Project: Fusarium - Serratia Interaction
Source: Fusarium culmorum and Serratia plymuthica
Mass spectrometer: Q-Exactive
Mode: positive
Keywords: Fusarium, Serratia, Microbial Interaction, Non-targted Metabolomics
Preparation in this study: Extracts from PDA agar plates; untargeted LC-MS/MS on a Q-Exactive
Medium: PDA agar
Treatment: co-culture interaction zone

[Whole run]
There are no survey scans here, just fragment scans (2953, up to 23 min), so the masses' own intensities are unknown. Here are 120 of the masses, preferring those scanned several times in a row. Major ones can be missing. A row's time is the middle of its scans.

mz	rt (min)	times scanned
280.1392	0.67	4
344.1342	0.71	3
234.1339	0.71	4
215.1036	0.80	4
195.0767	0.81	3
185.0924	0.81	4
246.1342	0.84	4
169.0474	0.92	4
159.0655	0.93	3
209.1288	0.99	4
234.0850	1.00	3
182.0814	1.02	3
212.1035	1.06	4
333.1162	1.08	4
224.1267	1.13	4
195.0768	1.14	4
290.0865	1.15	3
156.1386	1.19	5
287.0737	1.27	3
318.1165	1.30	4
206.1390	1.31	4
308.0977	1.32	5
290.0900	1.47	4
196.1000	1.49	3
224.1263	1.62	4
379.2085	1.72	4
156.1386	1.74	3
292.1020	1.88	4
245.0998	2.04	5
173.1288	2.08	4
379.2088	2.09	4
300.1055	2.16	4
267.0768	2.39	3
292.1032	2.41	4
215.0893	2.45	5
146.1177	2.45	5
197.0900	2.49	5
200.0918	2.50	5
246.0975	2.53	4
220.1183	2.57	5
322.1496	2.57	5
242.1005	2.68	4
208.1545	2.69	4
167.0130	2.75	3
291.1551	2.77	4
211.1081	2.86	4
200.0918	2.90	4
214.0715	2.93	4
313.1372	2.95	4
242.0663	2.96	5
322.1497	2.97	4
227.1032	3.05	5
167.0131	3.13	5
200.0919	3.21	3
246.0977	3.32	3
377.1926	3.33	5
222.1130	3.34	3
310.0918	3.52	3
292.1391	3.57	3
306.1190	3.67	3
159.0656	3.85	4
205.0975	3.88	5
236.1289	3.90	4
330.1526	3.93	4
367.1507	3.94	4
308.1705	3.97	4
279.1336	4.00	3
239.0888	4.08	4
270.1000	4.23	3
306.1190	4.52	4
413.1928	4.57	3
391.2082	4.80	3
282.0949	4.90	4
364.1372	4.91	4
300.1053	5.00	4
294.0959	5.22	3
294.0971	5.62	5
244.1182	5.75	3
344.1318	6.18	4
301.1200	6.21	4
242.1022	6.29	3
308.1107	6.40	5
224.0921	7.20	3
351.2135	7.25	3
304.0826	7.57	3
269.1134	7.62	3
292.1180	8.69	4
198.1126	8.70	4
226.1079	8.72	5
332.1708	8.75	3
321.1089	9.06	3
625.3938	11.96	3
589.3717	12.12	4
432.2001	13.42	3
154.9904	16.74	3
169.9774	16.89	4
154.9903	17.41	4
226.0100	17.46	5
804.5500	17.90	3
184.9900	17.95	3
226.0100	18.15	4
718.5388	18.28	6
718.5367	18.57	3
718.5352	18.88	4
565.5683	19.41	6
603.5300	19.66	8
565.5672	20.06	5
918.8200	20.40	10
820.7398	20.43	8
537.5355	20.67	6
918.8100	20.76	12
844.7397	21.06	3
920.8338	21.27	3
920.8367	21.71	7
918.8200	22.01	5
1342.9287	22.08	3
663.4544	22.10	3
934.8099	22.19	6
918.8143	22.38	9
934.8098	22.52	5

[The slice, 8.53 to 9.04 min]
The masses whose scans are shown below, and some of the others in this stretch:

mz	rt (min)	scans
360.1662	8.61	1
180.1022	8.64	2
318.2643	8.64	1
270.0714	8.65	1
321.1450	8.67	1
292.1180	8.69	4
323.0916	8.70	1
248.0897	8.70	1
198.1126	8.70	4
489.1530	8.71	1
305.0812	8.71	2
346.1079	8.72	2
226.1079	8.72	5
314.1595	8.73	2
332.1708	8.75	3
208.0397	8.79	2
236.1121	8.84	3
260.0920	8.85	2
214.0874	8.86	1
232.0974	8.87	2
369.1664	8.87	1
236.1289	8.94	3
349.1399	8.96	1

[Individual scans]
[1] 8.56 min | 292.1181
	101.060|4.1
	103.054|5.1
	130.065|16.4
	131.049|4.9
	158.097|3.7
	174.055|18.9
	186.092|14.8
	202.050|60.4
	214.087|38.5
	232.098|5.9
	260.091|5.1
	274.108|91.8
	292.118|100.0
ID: Ion C15H18NO5+, likely [M+H]+ of C15H17NO5; structure open.
Assigned peaks:
- 101.060: C5H9O2+ (C10H9NO3 lost)
- 103.054: C8H7+ (C7H11NO5 lost)
- 130.065: C9H8N+ (C6H10O5 lost)
- 131.049: C9H7O+ (C6H11NO4 lost)
- 158.097: C11H12N+ (C4H6O5 lost)
- 174.055: C10H8NO2+ (C5H10O3 lost)
- 186.092: C12H12NO+ (C3H6O4 lost)
- 202.050: C11H8NO3+ (C4H10O2 lost)
- 214.087: C13H12NO2+ (C2H6O3 lost)
- 232.098: C13H14NO3+ (C2H4O2 lost)
- 260.091: C14H14NO4+ (CH4O lost)
- 274.108: C15H16NO4+ (H2O lost)
- 292.118: C15H18NO5+ precursor

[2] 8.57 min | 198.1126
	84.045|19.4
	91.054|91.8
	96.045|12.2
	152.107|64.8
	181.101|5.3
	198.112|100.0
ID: The ion is C10H16NO3+. Class: Carboxylic acids and derivatives. May be an in-source fragment.
Assigned peaks:
- 84.045: C4H6NO+ (C6H10O2 lost)
- 91.054: C7H7+ (C3H9NO3 lost)
- 96.045: C5H6NO+ (C5H10O2 lost)
- 152.107: C9H14NO+ (CH2O2 lost)
- 198.112: C10H16NO3+ precursor

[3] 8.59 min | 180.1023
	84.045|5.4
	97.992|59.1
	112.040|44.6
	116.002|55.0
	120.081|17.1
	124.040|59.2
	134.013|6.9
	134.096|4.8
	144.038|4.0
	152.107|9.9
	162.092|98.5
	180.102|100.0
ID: The ion is C10H14NO2+. May be an in-source fragment.
Assigned peaks:
- 84.045: C4H6NO+ (C6H8O lost)
- 112.040: C5H6NO2+ (C5H8 lost)
- 120.081: C8H10N+ (C2H4O2 lost)
- 124.040: C6H6NO2+ (C4H8 lost)
- 134.096: C9H12N+ (CH2O2 lost)
- 152.107: C9H14NO+ (CO lost)
- 162.092: C10H12NO+ (H2O lost)
- 180.102: C10H14NO2+ precursor

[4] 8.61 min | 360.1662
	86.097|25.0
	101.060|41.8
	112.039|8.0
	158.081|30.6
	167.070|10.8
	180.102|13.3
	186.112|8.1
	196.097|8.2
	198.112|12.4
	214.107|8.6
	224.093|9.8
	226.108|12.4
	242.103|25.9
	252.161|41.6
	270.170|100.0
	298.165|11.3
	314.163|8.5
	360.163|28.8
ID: Ion C16H26NO8+, likely [M+H]+ of C16H25NO8; structure open.
Assigned peaks:
- 86.097: C5H12N+
- 101.060: C5H9O2+
- 112.039: C5H6NO2+
- 158.081: C7H12NO3+
- 167.070: C9H11O3+ (C7H15NO5 lost)
- 180.102: C10H14NO2+ (C6H12O6 lost)
- 186.112: C9H16NO3+ (C7H10O5 lost)
- 196.097: C10H14NO3+ (C6H12O5 lost)
- 198.112: C10H16NO3+ (C6H10O5 lost)
- 214.107: C10H16NO4+ (C6H10O4 lost)
- 224.093: C11H14NO4+ (C5H12O4 lost)
- 226.108: C11H16NO4+ (C5H10O4 lost)
- 242.103: C11H16NO5+ (C5H10O3 lost)
- 252.161: C14H22NO3+ (C2H4O5 lost)
- 270.170: C14H24NO4+ (C2H2O4 lost)
- 298.165: C15H24NO5+ (CH2O3 lost)
- 360.163: C16H26NO8+ precursor

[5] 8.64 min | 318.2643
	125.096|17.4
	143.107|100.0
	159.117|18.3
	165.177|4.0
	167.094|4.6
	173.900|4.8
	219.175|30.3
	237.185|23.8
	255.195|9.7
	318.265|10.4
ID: Tentative composition C17H36NO4+.
Assigned peaks:
- 125.096: C8H13O+
- 143.107: C8H15O2+ (C9H21NO2 lost)
- 159.117: C12H15+
- 219.175: C15H23O+
- 237.185: C15H25O2+
- 255.195: C15H27O3+
- 318.265: C17H36NO4+ precursor

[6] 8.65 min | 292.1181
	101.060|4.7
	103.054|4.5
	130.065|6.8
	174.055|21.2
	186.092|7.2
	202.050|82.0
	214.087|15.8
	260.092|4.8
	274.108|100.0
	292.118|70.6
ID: Ion C15H18NO5+, likely [M+H]+ of C15H17NO5; structure open.
Assigned peaks:
- 101.060: C5H9O2+ (C10H9NO3 lost)
- 103.054: C8H7+ (C7H11NO5 lost)
- 130.065: C9H8N+ (C6H10O5 lost)
- 174.055: C10H8NO2+ (C5H10O3 lost)
- 186.092: C12H12NO+ (C3H6O4 lost)
- 202.050: C11H8NO3+ (C4H10O2 lost)
- 214.087: C13H12NO2+ (C2H6O3 lost)
- 260.092: C14H14NO4+ (CH4O lost)
- 274.108: C15H16NO4+ (H2O lost)
- 292.118: C15H18NO5+ precursor

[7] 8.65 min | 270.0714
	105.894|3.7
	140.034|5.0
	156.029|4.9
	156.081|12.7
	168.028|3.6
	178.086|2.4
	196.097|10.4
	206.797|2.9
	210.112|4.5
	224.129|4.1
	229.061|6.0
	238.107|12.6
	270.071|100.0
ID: Low-mass fragments fit 156.081 C11H10N+, 140.034 C6H6NO3+.

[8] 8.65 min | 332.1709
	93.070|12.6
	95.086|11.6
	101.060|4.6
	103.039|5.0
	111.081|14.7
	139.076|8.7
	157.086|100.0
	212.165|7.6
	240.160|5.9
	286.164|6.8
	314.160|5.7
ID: The ion is C15H26NO7+.
Assigned peaks:
- 93.070: C7H9+
- 95.086: C7H11+
- 101.060: C5H9O2+
- 103.039: C4H7O3+
- 111.081: C7H11O+
- 139.076: C8H11O2+ (C7H15NO5 lost)
- 157.086: C8H13O3+ (C7H13NO4 lost)
- 212.165: C12H22NO2+ (C3H4O5 lost)
- 240.160: C13H22NO3+ (C2H4O4 lost)
- 286.164: C14H24NO5+ (CH2O2 lost)
- 314.160: C15H24NO6+ (H2O lost)

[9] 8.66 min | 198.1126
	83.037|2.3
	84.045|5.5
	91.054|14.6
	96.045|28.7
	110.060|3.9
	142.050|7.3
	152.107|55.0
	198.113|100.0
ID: The ion is C10H16NO3+. May be an in-source fragment.
Assigned peaks:
- 84.045: C4H6NO+ (C6H10O2 lost)
- 91.054: C7H7+ (C3H9NO3 lost)
- 96.045: C5H6NO+ (C5H10O2 lost)
- 110.060: C6H8NO+ (C4H8O2 lost)
- 142.050: C6H8NO3+ (C4H8 lost)
- 152.107: C9H14NO+ (CH2O2 lost)
- 198.113: C10H16NO3+ precursor

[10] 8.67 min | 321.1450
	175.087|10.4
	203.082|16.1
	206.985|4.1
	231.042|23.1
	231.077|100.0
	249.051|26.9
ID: Ion C16H21N2O5+, likely [M+H]+ of C16H20N2O5; structure open.
Assigned peaks:
- 175.087: C10H11N2O+ (C6H10O4 lost)
- 203.082: C11H11N2O2+ (C5H10O3 lost)
- 231.077: C12H11N2O3+ (C4H10O2 lost)
- 249.051: C11H9N2O5+ (C5H12 lost)

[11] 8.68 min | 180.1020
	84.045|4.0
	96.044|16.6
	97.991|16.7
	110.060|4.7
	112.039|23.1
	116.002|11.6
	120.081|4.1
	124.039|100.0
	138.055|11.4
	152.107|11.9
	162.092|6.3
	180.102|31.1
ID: The ion is C10H14NO2+. May be an in-source fragment.
Assigned peaks:
- 84.045: C4H6NO+ (C6H8O lost)
- 96.044: C5H6NO+ (C5H8O lost)
- 110.060: C6H8NO+ (C4H6O lost)
- 112.039: C5H6NO2+ (C5H8 lost)
- 120.081: C8H10N+ (C2H4O2 lost)
- 124.039: C6H6NO2+ (C4H8 lost)
- 138.055: C7H8NO2+ (C3H6 lost)
- 152.107: C9H14NO+ (CO lost)
- 162.092: C10H12NO+ (H2O lost)
- 180.102: C10H14NO2+ precursor

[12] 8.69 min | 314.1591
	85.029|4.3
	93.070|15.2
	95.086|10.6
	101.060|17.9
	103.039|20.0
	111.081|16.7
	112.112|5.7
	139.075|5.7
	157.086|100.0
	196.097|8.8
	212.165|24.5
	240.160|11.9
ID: The ion is C15H24NO6+.
Assigned peaks:
- 85.029: C4H5O2+
- 93.070: C7H9+
- 95.086: C7H11+
- 101.060: C5H9O2+
- 103.039: C4H7O3+
- 111.081: C7H11O+
- 112.112: C7H14N+
- 139.075: C8H11O2+ (C7H13NO4 lost)
- 157.086: C8H13O3+ (C7H11NO3 lost)
- 196.097: C10H14NO3+ (C5H10O3 lost)
- 212.165: C12H22NO2+ (C3H2O4 lost)
- 240.160: C13H22NO3+ (C2H2O3 lost)

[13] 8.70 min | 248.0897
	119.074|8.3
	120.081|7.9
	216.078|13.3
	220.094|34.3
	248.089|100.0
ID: The ion is C11H15NNaO4+.
Assigned peaks:
- 119.074: C8H9N+•
- 120.081: C8H10N+ (C3H5NaO4 lost)
- 220.094: C10H15NNaO3+ (CO lost)
- 248.089: C11H15NNaO4+ precursor

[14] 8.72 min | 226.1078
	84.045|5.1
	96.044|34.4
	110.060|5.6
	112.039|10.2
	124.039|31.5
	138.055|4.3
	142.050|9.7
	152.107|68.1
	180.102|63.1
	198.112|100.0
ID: Ion C11H16NO4+, likely [M+H]+ of C11H15NO4; structure open.
Assigned peaks:
- 84.045: C4H6NO+ (C7H10O3 lost)
- 96.044: C5H6NO+ (C6H10O3 lost)
- 110.060: C6H8NO+ (C5H8O3 lost)
- 112.039: C5H6NO2+ (C6H10O2 lost)
- 124.039: C6H6NO2+ (C5H10O2 lost)
- 138.055: C7H8NO2+ (C4H8O2 lost)
- 142.050: C6H8NO3+ (C5H8O lost)
- 152.107: C9H14NO+ (C2H2O3 lost)
- 180.102: C10H14NO2+ (CH2O2 lost)
- 198.112: C10H16NO3+ (CO lost)
Possible structures for C11H15NO4 [M+H]+ (probability):
- CC(C)CC(C(=O)O)N(C=O)c1ccco1 (in silico) 0.15
- not listed 0.85

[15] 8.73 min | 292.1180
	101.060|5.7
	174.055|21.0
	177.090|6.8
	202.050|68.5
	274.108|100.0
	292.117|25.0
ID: Ion C15H18NO5+, likely [M+H]+ of C15H17NO5; structure open.
Assigned peaks:
- 101.060: C5H9O2+ (C10H9NO3 lost)
- 174.055: C10H8NO2+ (C5H10O3 lost)
- 202.050: C11H8NO3+ (C4H10O2 lost)
- 274.108: C15H16NO4+ (H2O lost)
- 292.117: C15H18NO5+ precursor

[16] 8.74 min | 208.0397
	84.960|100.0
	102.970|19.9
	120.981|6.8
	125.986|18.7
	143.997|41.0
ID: Reads as calcium adduct ion (CaC7H10N3O2+).

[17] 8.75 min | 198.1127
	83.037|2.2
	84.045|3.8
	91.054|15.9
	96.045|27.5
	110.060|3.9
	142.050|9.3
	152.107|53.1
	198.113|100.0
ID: The ion is C10H16NO3+. May be an in-source fragment.
Assigned peaks:
- 84.045: C4H6NO+ (C6H10O2 lost)
- 91.054: C7H7+ (C3H9NO3 lost)
- 96.045: C5H6NO+ (C5H10O2 lost)
- 110.060: C6H8NO+ (C4H8O2 lost)
- 142.050: C6H8NO3+ (C4H8 lost)
- 152.107: C9H14NO+ (CH2O2 lost)
- 198.113: C10H16NO3+ precursor

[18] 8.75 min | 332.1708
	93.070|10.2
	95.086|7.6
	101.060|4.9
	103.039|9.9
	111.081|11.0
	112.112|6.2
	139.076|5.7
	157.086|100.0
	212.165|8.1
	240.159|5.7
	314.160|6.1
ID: The ion is C15H26NO7+.
Assigned peaks:
- 93.070: C7H9+
- 95.086: C7H11+
- 101.060: C5H9O2+
- 103.039: C4H7O3+
- 111.081: C7H11O+
- 112.112: C7H14N+
- 139.076: C8H11O2+ (C7H15NO5 lost)
- 157.086: C8H13O3+ (C7H13NO4 lost)
- 212.165: C12H22NO2+ (C3H4O5 lost)
- 240.159: C13H22NO3+ (C2H4O4 lost)
- 314.160: C15H24NO6+ (H2O lost)

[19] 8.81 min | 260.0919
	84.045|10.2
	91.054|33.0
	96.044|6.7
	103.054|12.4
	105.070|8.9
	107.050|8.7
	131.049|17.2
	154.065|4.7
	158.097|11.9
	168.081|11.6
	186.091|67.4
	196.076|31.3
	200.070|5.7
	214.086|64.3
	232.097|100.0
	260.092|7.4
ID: Ion C14H14NO4+, likely [M+H]+ of C14H13NO4; structure open.
Assigned peaks:
- 84.045: C4H6NO+ (C10H8O3 lost)
- 91.054: C7H7+ (C7H7NO4 lost)
- 96.044: C5H6NO+ (C9H8O3 lost)
- 103.054: C8H7+ (C6H7NO4 lost)
- 105.070: C8H9+ (C6H5NO4 lost)
- 107.050: C7H7O+ (C7H7NO3 lost)
- 131.049: C9H7O+ (C5H7NO3 lost)
- 154.065: C11H8N+ (C3H6O4 lost)
- 158.097: C11H12N+ (C3H2O4 lost)
- 168.081: C12H10N+ (C2H4O4 lost)
- 186.091: C12H12NO+ (C2H2O3 lost)
- 196.076: C13H10NO+ (CH2O2 + H2O lost)
- 200.070: C12H10NO2+ (C2H4O2 lost)
- 214.086: C13H12NO2+ (CH2O2 lost)
- 232.097: C13H14NO3+ (CO lost)
- 260.092: C14H14NO4+ precursor

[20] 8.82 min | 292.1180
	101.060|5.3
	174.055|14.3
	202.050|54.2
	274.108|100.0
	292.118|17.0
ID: Ion C15H18NO5+, likely [M+H]+ of C15H17NO5; structure open.
Assigned peaks:
- 101.060: C5H9O2+ (C10H9NO3 lost)
- 174.055: C10H8NO2+ (C5H10O3 lost)
- 202.050: C11H8NO3+ (C4H10O2 lost)
- 274.108: C15H16NO4+ (H2O lost)
- 292.118: C15H18NO5+ precursor

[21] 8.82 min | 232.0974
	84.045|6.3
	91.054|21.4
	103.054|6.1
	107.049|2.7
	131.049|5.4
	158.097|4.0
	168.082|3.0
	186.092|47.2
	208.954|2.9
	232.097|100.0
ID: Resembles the [M+H]+ spectrum of 3-phenyl-2-pyrrolylpropanoic acid (O=C(O)C(Cc1ccccc1)n1cccc1, m/z 216.1019); the precursor differs by +O. That gives C13H13NO3 ([M+H]+). Suggests an extra oxygen (hydroxylated or oxidized form). The scaffold is a hypothesis.
Assigned peaks:
- 84.045: C4H6NO+ (C9H8O2 lost)
- 91.054: C7H7+ (C6H7NO3 lost)
- 103.054: C8H7+ (C5H7NO3 lost)
- 107.049: C7H7O+ (C6H7NO2 lost)
- 131.049: C9H7O+ (C4H7NO2 lost)
- 168.082: C12H10N+ (CH2O2 + H2O lost)
- 186.092: C12H12NO+ (CH2O2 lost)
- 232.097: C13H14NO3+ precursor

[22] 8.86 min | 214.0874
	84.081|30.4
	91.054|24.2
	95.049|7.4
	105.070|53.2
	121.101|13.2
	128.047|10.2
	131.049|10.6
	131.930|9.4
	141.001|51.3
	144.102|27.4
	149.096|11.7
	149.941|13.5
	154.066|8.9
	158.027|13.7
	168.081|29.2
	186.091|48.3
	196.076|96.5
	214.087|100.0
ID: Ion C13H12NO2+, likely [M+H]+ of C13H11NO2; structure open.
Assigned peaks:
- 91.054: C7H7+ (C6H5NO2 lost)
- 95.049: C6H7O+ (C7H5NO lost)
- 105.070: C8H9+ (C5H3NO2 lost)
- 131.049: C9H7O+ (C4H5NO lost)
- 154.066: C11H8N+ (C2H4O2 lost)
- 168.081: C12H10N+ (CH2O2 lost)
- 186.091: C12H12NO+ (CO lost)
- 196.076: C13H10NO+ (H2O lost)
- 214.087: C13H12NO2+ precursor

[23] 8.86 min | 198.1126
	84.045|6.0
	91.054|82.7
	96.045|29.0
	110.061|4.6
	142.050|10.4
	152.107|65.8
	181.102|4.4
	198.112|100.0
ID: The ion is C10H16NO3+. Class: Carboxylic acids and derivatives. May be an in-source fragment.
Assigned peaks:
- 84.045: C4H6NO+ (C6H10O2 lost)
- 91.054: C7H7+ (C3H9NO3 lost)
- 96.045: C5H6NO+ (C5H10O2 lost)
- 110.061: C6H8NO+ (C4H8O2 lost)
- 142.050: C6H8NO3+ (C4H8 lost)
- 152.107: C9H14NO+ (CH2O2 lost)
- 198.112: C10H16NO3+ precursor

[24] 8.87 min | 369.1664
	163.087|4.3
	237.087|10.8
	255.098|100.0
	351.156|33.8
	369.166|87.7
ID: Tentative composition C17H25N2O7+. A better scan would help confirm this.
Assigned peaks:
- 163.087: C9H11N2O+
- 237.087: C11H13N2O4+ (C6H12O3 lost)
- 255.098: C11H15N2O5+ (C6H10O2 lost)
- 351.156: C17H23N2O6+ (H2O lost)
- 369.166: C17H25N2O7+ precursor

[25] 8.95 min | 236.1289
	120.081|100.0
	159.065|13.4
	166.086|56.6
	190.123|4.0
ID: Putatively Phe-C4:0 (C13H17NO3, [M+H]+): CCCC(=O)NC(Cc1ccccc1)C(=O)O.
Assigned peaks:
- 120.081: C8H10N+ phenylalanine immonium
- 166.086: C9H12NO2+ (piece *NC(Cc1ccccc1)C(=O)O)
- 190.123: C12H16NO+ (CH2O2 lost)

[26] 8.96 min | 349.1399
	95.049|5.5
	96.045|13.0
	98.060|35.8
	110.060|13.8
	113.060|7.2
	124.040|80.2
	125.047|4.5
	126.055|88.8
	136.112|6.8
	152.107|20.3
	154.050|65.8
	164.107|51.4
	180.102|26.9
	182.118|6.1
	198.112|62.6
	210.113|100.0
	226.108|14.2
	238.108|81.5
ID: Tentative composition C17H21N2O6+.
Assigned peaks:
- 95.049: C6H7O+
- 96.045: C5H6NO+
- 98.060: C5H8NO+
- 110.060: C6H8NO+
- 113.060: C6H9O2+
- 124.040: C6H6NO2+
- 126.055: C6H8NO2+
- 136.112: C9H14N+
- 152.107: C9H14NO+ (C8H7NO5 lost)
- 154.050: C7H8NO3+ (C10H13NO3 lost)
- 164.107: C10H14NO+ (C7H7NO5 lost)
- 180.102: C10H14NO2+ (C7H7NO4 lost)
- 182.118: C10H16NO2+ (C7H5NO4 lost)
- 198.112: C10H16NO3+ (C7H5NO3 lost)
- 210.113: C11H16NO3+ (C6H5NO3 lost)
- 226.108: C11H16NO4+ (C6H5NO2 lost)
- 238.108: C12H16NO4+ (C5H5NO2 lost)

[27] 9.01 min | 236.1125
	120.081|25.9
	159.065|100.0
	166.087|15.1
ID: The ion is C9H18NO6+.
Assigned peaks:
- 159.065: C7H11O4+ (C2H7NO2 lost)

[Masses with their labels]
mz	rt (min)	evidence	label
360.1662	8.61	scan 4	probably C16H25NO8 [M+H]+
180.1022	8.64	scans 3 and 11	C10H14NO2+
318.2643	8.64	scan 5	tentatively C17H36NO4+
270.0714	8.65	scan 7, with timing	probably [M+2Na-H]+ of the molecule that gives 226.1079 (C11H15NO4)
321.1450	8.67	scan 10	probably C16H20N2O5 [M+H]+
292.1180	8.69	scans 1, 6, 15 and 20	probably C15H17NO5 [M+H]+
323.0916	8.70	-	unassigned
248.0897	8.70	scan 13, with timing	probably [M+Na]+ of the molecule that gives 226.1079 (C11H15NO4)
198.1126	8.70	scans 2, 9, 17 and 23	C10H16NO3+
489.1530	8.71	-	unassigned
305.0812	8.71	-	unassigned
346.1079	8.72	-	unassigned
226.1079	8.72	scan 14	probably C11H15NO4 [M+H]+
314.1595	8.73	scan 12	C15H24NO6+
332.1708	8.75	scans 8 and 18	C15H26NO7+
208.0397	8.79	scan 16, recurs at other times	probably a calcium adduct ion (perhaps background, or a peak's tail)
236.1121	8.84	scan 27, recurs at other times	C9H18NO6+ (perhaps background, or a peak's tail)
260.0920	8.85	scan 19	probably C14H13NO4 [M+H]+
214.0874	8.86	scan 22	probably C13H11NO2 [M+H]+
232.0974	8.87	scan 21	probably C13H13NO3 [M+H]+
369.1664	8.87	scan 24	tentatively C17H25N2O7+
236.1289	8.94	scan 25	putatively Phe-C4:0, C13H17NO3 [M+H]+
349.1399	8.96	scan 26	tentatively C17H21N2O6+

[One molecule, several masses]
- At 8.72 min, 3 masses probably come from one molecule, C11H15NO4: 226.1079 [M+H]+, 248.0897 [M+Na]+ and 270.0714 [M+2Na-H]+.